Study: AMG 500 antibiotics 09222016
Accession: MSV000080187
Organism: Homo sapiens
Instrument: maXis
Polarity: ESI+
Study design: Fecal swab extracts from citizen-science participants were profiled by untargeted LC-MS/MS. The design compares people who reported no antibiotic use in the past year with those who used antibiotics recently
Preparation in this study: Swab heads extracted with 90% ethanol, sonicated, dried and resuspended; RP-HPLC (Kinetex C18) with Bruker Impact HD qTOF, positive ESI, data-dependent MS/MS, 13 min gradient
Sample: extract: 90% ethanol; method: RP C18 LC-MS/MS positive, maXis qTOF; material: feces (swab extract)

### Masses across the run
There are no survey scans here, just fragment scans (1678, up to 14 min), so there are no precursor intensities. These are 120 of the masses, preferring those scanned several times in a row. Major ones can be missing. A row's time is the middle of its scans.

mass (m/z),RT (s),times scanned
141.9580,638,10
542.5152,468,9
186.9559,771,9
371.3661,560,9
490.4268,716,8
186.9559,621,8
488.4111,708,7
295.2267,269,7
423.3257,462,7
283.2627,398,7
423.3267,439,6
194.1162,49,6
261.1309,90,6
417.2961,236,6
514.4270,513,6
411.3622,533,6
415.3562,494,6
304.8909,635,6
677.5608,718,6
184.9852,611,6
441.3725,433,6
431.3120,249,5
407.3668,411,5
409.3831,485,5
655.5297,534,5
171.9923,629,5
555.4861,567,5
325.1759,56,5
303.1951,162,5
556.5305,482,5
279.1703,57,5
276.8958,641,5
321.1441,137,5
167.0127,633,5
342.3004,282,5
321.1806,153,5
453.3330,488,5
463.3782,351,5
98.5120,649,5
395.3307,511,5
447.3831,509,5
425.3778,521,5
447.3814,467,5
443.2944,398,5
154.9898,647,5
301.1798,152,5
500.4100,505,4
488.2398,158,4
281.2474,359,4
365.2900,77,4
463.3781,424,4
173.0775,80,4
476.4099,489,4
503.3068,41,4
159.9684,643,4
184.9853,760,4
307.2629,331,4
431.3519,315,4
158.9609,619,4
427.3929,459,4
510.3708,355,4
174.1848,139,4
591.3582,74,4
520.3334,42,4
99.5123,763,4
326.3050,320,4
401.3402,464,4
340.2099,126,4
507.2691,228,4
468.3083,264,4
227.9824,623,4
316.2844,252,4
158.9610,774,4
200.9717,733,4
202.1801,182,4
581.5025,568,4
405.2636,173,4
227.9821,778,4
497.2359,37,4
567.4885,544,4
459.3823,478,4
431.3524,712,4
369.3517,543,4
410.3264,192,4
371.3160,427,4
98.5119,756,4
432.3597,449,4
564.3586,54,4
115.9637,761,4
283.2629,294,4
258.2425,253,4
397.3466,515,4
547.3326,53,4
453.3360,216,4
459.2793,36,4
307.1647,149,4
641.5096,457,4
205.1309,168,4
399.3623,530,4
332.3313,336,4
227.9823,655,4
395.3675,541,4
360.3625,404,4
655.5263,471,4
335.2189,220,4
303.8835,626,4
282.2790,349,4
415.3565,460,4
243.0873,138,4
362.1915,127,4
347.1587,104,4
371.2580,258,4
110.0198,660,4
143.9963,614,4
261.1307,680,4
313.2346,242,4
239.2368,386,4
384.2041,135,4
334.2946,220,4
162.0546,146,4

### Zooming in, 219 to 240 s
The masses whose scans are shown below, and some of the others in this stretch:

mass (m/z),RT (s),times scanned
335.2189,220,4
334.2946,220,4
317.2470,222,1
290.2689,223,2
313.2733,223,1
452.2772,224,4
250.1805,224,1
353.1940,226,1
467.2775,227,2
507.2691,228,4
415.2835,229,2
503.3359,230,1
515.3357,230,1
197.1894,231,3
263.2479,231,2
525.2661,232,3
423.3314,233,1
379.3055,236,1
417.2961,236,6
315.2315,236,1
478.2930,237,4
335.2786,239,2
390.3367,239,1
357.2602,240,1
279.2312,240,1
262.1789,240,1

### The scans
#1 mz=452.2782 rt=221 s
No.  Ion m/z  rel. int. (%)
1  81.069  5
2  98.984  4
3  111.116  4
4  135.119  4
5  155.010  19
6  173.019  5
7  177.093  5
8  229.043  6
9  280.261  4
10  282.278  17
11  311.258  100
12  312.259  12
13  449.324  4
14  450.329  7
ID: Fragments are those of a lysophosphatidylethanolamine. Mass fits LPE 16:1, C21H42NO7P, as [M+H]+.
Assigned peaks:
- 81.069 C6H9+
- 111.116 C8H15+
- 155.010 C3H8O5P+
- 280.261 C18H34NO+
- 282.278 C18H36NO+

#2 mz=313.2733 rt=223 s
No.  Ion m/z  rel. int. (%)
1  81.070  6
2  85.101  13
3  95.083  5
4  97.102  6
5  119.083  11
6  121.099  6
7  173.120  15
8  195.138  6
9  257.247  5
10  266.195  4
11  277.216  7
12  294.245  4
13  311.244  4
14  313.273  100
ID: Best ion formula, uncertain: C19H37O3+.

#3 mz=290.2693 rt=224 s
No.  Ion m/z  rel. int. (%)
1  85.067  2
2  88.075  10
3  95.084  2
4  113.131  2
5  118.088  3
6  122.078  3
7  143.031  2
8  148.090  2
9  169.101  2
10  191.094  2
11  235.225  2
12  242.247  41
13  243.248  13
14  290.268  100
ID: Likely formula C16H35NO3 ([M+H]+, ion C16H36NO3+). This scan alone may not settle the call.
Assigned peaks:
- 88.075 C4H10NO+
- 113.131 C8H17+
- 242.247 C15H32NO+ (loss of CH4O2)
- 290.268 C16H36NO3+ (precursor)

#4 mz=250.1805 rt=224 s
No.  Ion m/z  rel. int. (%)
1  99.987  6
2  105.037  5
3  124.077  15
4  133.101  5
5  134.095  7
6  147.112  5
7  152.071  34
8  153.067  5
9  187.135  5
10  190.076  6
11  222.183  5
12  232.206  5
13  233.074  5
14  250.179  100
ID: Best ion formula, uncertain: C15H24NO2+.

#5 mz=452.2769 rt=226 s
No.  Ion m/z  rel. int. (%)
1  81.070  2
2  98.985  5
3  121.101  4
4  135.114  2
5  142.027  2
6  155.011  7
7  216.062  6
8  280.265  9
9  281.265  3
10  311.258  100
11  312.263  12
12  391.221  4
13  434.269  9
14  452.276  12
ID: lysophosphatidylethanolamine; LPE 16:1; C21H42NO7P; [M+H]+.
Assigned peaks:
- 98.985 H4O4P+
- 155.011 C3H8O5P+
- 216.062 C5H15NO6P+
- 311.258 C19H35O3+
- 452.276 C21H43NO7P+ (precursor)

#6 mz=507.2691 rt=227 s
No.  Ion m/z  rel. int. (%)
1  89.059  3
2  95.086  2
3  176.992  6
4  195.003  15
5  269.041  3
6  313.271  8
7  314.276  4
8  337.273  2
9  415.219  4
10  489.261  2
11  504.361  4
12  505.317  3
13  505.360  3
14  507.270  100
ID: Probably LPG 16:0, C22H45O9P, as [M+Na]+.
Assigned peaks:
- 89.059 C4H9O2+
- 95.086 C7H11+
- 176.992 C3H7NaO5P+
- 195.003 C3H9NaO6P+
- 313.271 C19H37O3+
- 337.273 C21H37O3+
- 415.219 C19H37NaO6P+ (loss of C3H8O3)
- 507.270 C22H45NaO9P+ (precursor)

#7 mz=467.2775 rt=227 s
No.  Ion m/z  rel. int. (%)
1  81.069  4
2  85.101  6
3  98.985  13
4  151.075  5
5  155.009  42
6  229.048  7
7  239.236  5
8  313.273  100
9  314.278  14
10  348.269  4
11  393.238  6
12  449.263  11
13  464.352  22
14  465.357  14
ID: Ion formula C22H44O8P+; adduct and structure open. Likely class: Glycerophospholipids.
Assigned peaks:
- 85.101 C6H13+
- 98.985 H4O4P+
- 151.075 C9H11O2+
- 155.009 C3H8O5P+
- 239.236 C16H31O+
- 313.273 C19H37O3+
- 393.238 C19H38O6P+ (loss of C3H6O2)
- 449.263 C22H42O7P+ (loss of H2O)

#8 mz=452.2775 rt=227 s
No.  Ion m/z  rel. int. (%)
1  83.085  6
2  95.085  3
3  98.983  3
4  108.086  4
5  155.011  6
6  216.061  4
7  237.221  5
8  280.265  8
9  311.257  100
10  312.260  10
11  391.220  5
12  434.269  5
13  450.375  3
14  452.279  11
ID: LPE 16:1, C21H42NO7P, [M+H]+; lysophosphatidylethanolamine by its class-specific fragments. Double-bond position and branching are not determined.
Assigned peaks:
- 83.085 C6H11+
- 155.011 C3H8O5P+
- 237.221 C16H29O+
- 311.257 C19H35O3+
- 452.279 C21H43NO7P+ (precursor)

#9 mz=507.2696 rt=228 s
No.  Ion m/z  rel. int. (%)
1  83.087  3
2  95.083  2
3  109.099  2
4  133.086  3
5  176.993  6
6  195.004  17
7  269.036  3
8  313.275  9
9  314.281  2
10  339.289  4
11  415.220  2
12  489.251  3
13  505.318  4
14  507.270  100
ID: A weak lead: LPG 16:0, C22H45O9P, [M+Na]+.
Assigned peaks:
- 133.086 C6H13O3+
- 339.289 C21H39O3+
- 415.220 C19H37NaO6P+ (loss of C3H8O3)
- 507.270 C22H45NaO9P+ (precursor)

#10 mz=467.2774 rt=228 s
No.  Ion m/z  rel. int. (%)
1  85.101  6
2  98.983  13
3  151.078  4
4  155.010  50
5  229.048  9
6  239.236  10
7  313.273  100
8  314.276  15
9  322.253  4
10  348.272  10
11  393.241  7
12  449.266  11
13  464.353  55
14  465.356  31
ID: Ion formula C22H44O8P+; adduct and structure open. Likely class: Glycerophospholipids.
Assigned peaks:
- 85.101 C6H13+
- 98.983 H4O4P+
- 155.010 C3H8O5P+
- 239.236 C16H31O+
- 313.273 C19H37O3+
- 449.266 C22H42O7P+ (loss of H2O)

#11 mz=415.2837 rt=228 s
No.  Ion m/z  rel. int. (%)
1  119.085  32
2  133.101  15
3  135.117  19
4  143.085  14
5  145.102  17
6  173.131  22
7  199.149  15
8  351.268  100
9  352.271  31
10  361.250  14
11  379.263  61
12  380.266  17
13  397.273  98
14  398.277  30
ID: Likely formula C26H38O4 ([M+H]+, ion C26H39O4+).
Assigned peaks:
- 119.085 C9H11+
- 133.101 C10H13+
- 135.117 C10H15+
- 143.085 C11H11+
- 173.131 C13H17+
- 351.268 C25H35O+ (loss of CH2O2 + H2O)
- 361.250 C26H33O+ (loss of 3 H2O)
- 379.263 C26H35O2+ (loss of 2 H2O)
- 397.273 C26H37O3+ (loss of H2O)

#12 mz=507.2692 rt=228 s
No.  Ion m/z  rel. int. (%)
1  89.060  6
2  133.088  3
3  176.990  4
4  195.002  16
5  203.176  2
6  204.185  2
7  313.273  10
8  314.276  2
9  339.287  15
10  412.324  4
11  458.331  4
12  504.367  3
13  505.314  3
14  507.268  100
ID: A weak lead: LPG 16:0, C22H45O9P, [M+Na]+.
Assigned peaks:
- 89.060 C4H9O2+
- 195.002 C3H9NaO6P+
- 313.273 C19H37O3+
- 339.287 C21H39O3+
- 507.268 C22H45NaO9P+ (precursor)

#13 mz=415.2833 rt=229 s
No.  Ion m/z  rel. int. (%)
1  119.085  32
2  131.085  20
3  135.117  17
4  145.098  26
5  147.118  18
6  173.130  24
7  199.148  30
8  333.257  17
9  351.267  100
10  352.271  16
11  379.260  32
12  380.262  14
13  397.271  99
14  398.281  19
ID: Likely formula C26H38O4 ([M+H]+, ion C26H39O4+).
Assigned peaks:
- 119.085 C9H11+
- 131.085 C10H11+
- 199.148 C15H19+
- 333.257 C25H33+
- 351.267 C25H35O+ (loss of CH2O2 + H2O)
- 379.260 C26H35O2+ (loss of 2 H2O)
- 397.271 C26H37O3+ (loss of H2O)
- 398.281 C26H38O3+•

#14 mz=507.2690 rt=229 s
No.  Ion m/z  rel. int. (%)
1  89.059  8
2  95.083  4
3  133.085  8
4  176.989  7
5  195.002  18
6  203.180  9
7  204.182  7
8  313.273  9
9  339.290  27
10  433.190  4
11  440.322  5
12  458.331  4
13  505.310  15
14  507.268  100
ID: Fragments with one fitting formula: 89.059 C4H9O2+.

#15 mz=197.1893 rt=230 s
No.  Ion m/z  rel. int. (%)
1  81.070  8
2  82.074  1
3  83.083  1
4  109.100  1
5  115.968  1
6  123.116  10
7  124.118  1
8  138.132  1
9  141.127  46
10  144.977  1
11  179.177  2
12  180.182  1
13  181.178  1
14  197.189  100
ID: Likely formula C13H24O ([M+H]+, ion C13H25O+).
Assigned peaks:
- 81.070 C6H9+
- 123.116 C9H15+ (loss of C4H10O)
- 141.127 C9H17O+ (loss of C4H8)
- 197.189 C13H25O+ (precursor)

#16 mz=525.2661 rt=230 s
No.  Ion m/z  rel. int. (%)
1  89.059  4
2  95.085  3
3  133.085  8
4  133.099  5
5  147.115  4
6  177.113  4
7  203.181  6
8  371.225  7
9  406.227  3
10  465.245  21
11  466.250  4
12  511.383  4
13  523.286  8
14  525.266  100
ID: Best ion formula, uncertain: C25H42NaO10+.
Assigned peaks:
- 89.059 C4H9O2+
- 95.085 C7H11+
- 133.085 C6H13O3+
- 371.225 C16H35O9+
- 465.245 C23H38NaO8+ (loss of C2H4O2)
- 525.266 C25H42NaO10+ (precursor)

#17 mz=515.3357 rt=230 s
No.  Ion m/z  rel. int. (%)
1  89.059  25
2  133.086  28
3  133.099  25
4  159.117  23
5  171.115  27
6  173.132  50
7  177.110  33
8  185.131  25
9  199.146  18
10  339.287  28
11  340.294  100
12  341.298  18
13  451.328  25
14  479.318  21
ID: Best ion formula, uncertain: C31H47O6+.

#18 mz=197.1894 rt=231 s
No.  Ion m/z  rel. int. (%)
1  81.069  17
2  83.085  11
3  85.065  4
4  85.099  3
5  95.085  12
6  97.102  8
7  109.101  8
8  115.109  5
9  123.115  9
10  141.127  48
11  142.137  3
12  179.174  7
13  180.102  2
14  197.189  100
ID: Likely formula C13H24O ([M+H]+, ion C13H25O+). This scan alone may not settle the call.
Assigned peaks:
- 81.069 C6H9+
- 83.085 C6H11+
- 85.065 C5H9O+
- 95.085 C7H11+
- 97.102 C7H13+
- 109.101 C8H13+ (loss of C5H12O)
- 141.127 C9H17O+ (loss of C4H8)
- 197.189 C13H25O+ (precursor)

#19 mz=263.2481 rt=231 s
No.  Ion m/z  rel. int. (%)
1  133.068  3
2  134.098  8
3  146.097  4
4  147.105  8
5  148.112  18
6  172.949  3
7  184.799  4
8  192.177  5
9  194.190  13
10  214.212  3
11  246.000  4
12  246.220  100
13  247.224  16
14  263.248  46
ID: Candidate ion formulas, none certain: C17H31N2+, score 0.79. The first would be C17H30N2 as [M+H]+. Under C17H31N2+: assigned product ions: 246.220 C17H28N+, 194.190 C13H24N+, 148.112 C10H14N+. Neutral losses: NH3 to 246.220.

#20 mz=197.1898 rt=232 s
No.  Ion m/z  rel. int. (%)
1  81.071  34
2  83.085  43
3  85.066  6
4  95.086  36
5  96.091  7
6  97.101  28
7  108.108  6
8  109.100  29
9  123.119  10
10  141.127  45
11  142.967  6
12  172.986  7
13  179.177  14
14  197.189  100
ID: Likely formula C13H24O ([M+H]+, ion C13H25O+). This scan alone may not settle the call.
Assigned peaks:
- 83.085 C6H11+
- 95.086 C7H11+
- 97.101 C7H13+
- 109.100 C8H13+ (loss of C5H12O)
- 141.127 C9H17O+ (loss of C4H8)
- 197.189 C13H25O+ (precursor)

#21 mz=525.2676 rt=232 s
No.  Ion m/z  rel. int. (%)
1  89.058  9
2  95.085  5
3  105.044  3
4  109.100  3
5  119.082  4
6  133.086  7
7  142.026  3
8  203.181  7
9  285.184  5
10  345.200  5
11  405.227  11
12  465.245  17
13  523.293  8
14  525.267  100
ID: Neutral losses: C2H4O2 to 465.245. Fragments with one fitting formula: 133.086 C6H13O3+, 109.100 C8H13+, 105.044 C6H5N2+, 95.085 C7H11+.

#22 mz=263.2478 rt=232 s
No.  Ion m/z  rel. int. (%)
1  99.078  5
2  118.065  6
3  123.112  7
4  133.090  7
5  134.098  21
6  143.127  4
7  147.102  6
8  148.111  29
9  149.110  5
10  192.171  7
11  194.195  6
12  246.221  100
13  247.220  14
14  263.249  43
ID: Candidate ion formulas, none certain: C17H31N2+, score 0.81. The first would be C17H30N2 as [M+H]+. Under C17H31N2+: peaks explained: 246.221 C17H28N+, 148.111 C10H14N+, 118.065 C8H8N+. Neutral losses: NH3 to 246.221.

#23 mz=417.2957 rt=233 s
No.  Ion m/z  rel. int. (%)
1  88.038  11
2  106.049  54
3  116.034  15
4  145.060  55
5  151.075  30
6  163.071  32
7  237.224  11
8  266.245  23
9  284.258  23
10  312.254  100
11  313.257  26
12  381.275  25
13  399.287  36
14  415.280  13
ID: Likely formula C21H40N2O6 ([M+H]+, ion C21H41N2O6+). Likely class: Carboxylic acids and derivatives.
Candidates for C21H40N2O6 [M+H]+, with the chance of each:
- 0.20 CCCCCCCCCCCCCC(O)CC(=O)NCC(=O)NC(CO)C(=O)O (in silico)
- 0.04 CC(C)CCCCCCCCCCC(O)CC(=O)NCC(=O)NC(CO)C(=O)O (in silico)
- 0.76 none of these
Assigned peaks:
- 88.038 C3H6NO2+
- 106.049 C3H8NO3+
- 116.034 C4H6NO3+
- 145.060 C5H9N2O3+
- 151.075 C9H11O2+
- 163.071 C5H11N2O4+
- 284.258 C17H34NO2+
- 312.254 C18H34NO3+

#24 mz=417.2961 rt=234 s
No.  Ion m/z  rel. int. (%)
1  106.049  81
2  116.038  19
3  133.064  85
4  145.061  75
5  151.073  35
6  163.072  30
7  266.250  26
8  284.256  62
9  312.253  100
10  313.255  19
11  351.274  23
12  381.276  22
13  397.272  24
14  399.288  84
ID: Ion formula C21H41N2O6+; adduct and structure open. This scan alone may not settle the call.

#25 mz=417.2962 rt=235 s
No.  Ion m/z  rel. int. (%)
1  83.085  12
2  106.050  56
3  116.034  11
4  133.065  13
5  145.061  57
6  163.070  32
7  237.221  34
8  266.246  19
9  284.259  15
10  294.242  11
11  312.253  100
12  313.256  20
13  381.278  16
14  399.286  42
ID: Likely formula C21H40N2O6 ([M+H]+, ion C21H41N2O6+).
Candidates for C21H40N2O6 [M+H]+, with the chance of each:
- 0.20 CCCCCCCCCCCCCC(O)CC(=O)NCC(=O)NC(CO)C(=O)O (in silico)
- 0.04 CC(C)CCCCCCCCCCC(O)CC(=O)NCC(=O)NC(CO)C(=O)O (in silico)
- 0.76 none of these
Assigned peaks:
- 83.085 C6H11+
- 106.050 C3H8NO3+
- 116.034 C4H6NO3+
- 145.061 C5H9N2O3+
- 163.070 C5H11N2O4+
- 237.221 C16H29O+
- 266.246 C17H32NO+
- 294.242 C18H32NO2+
- 312.253 C18H34NO3+

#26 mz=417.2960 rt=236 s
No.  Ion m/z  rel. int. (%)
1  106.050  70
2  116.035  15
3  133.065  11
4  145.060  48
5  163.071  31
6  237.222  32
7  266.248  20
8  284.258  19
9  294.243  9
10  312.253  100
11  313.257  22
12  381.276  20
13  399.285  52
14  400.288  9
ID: Likely formula C21H40N2O6 ([M+H]+, ion C21H41N2O6+). Likely class: Carboxylic acids and derivatives.
Candidates for C21H40N2O6 [M+H]+, with the chance of each:
- 0.20 CCCCCCCCCCCCCC(O)CC(=O)NCC(=O)NC(CO)C(=O)O (in silico)
- 0.04 CC(C)CCCCCCCCCCC(O)CC(=O)NCC(=O)NC(CO)C(=O)O (in silico)
- 0.76 none of these
Assigned peaks:
- 106.050 C3H8NO3+
- 116.035 C4H6NO3+
- 145.060 C5H9N2O3+
- 163.071 C5H11N2O4+
- 266.248 C17H32NO+
- 284.258 C17H34NO2+
- 294.243 C18H32NO2+
- 312.253 C18H34NO3+
- 399.285 C21H39N2O5+ (loss of H2O)

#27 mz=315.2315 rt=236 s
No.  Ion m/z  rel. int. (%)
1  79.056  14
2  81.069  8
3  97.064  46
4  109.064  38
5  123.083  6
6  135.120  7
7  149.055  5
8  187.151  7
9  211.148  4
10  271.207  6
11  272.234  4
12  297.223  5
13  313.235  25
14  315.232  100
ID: Ion formula C21H31O2+; adduct and structure open. Likely class: Steroids and steroid derivatives.
Candidates for C21H30O2 [M+H]+, with the chance of each:
- 0.17 progesterone, CC(=O)C1CCC2C3CCC4=CC(=O)CCC4(C)C3CCC12C
- 0.06 CC12CCC(=O)C=C1CCC1C2CCC2(C)C1CCC21CC1O
- 0.05 CC12CCC(=O)C=C1CCC1C2CCC2(C)C(C)(O)CC3CC312
- 0.72 none of these
Assigned peaks:
- 81.069 C6H9+
- 97.064 C6H9O+
- 109.064 C7H9O+
- 211.148 C16H19+
- 315.232 C21H31O2+ (precursor)

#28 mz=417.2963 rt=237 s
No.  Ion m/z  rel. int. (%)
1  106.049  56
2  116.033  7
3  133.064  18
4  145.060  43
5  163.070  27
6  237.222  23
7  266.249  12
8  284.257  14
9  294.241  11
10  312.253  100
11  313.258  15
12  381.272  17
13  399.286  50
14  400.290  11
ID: Likely formula C21H40N2O6 ([M+H]+, ion C21H41N2O6+). Likely class: Carboxylic acids and derivatives.
Candidates for C21H40N2O6 [M+H]+, with the chance of each:
- 0.20 CCCCCCCCCCCCCC(O)CC(=O)NCC(=O)NC(CO)C(=O)O (in silico)
- 0.04 CC(C)CCCCCCCCCCC(O)CC(=O)NCC(=O)NC(CO)C(=O)O (in silico)
- 0.76 none of these
Assigned peaks:
- 106.049 C3H8NO3+
- 116.033 C4H6NO3+
- 133.064 C9H9O+
- 145.060 C5H9N2O3+
- 163.070 C5H11N2O4+
- 284.257 C17H34NO2+
- 294.241 C18H32NO2+
- 312.253 C18H34NO3+
- 381.272 C21H37N2O4+ (loss of 2 H2O)

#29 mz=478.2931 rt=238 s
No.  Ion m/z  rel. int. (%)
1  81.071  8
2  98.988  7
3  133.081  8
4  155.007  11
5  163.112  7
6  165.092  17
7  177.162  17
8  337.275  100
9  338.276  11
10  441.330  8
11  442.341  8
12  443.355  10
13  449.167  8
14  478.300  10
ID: lysophosphatidylethanolamine; LPE 18:2; C23H44NO7P; [M+H]+.
Assigned peaks:
- 163.112 C11H15O+
- 177.162 C13H21+

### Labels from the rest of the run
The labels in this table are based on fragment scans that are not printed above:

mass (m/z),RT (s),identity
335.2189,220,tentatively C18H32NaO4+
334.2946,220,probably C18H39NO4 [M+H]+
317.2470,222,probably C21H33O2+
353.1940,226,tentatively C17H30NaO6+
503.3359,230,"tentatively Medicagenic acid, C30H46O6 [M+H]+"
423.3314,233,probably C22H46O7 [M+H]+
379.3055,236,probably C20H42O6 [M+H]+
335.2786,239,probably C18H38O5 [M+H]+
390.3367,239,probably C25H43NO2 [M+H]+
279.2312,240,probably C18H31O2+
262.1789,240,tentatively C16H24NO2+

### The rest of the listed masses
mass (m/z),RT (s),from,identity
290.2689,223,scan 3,probably C16H35NO3 [M+H]+
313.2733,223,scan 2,tentatively C19H37O3+
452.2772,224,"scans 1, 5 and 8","LPE 16:1, C21H42NO7P [M+H]+"
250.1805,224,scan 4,tentatively C15H24NO2+
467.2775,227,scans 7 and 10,C22H44O8P+
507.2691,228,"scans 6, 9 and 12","likely LPG 16:0, C22H45O9P [M+Na]+"
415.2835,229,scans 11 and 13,probably C26H38O4 [M+H]+
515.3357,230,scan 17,tentatively C31H47O6+
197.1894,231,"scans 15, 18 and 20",probably C13H24O [M+H]+
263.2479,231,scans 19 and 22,not assigned
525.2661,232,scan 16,tentatively C25H42NaO10+
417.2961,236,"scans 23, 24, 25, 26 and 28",probably C21H40N2O6 [M+H]+
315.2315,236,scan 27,C21H31O2+
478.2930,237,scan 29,"LPE 18:2, C23H44NO7P [M+H]+"
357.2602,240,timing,probably [M+Na]+ of the molecule that gives 335.2786 (C18H38O5)

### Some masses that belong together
- At 239 s, 2 masses probably come from one molecule, C18H38O5: 335.2786 [M+H]+ and 357.2602 [M+Na]+.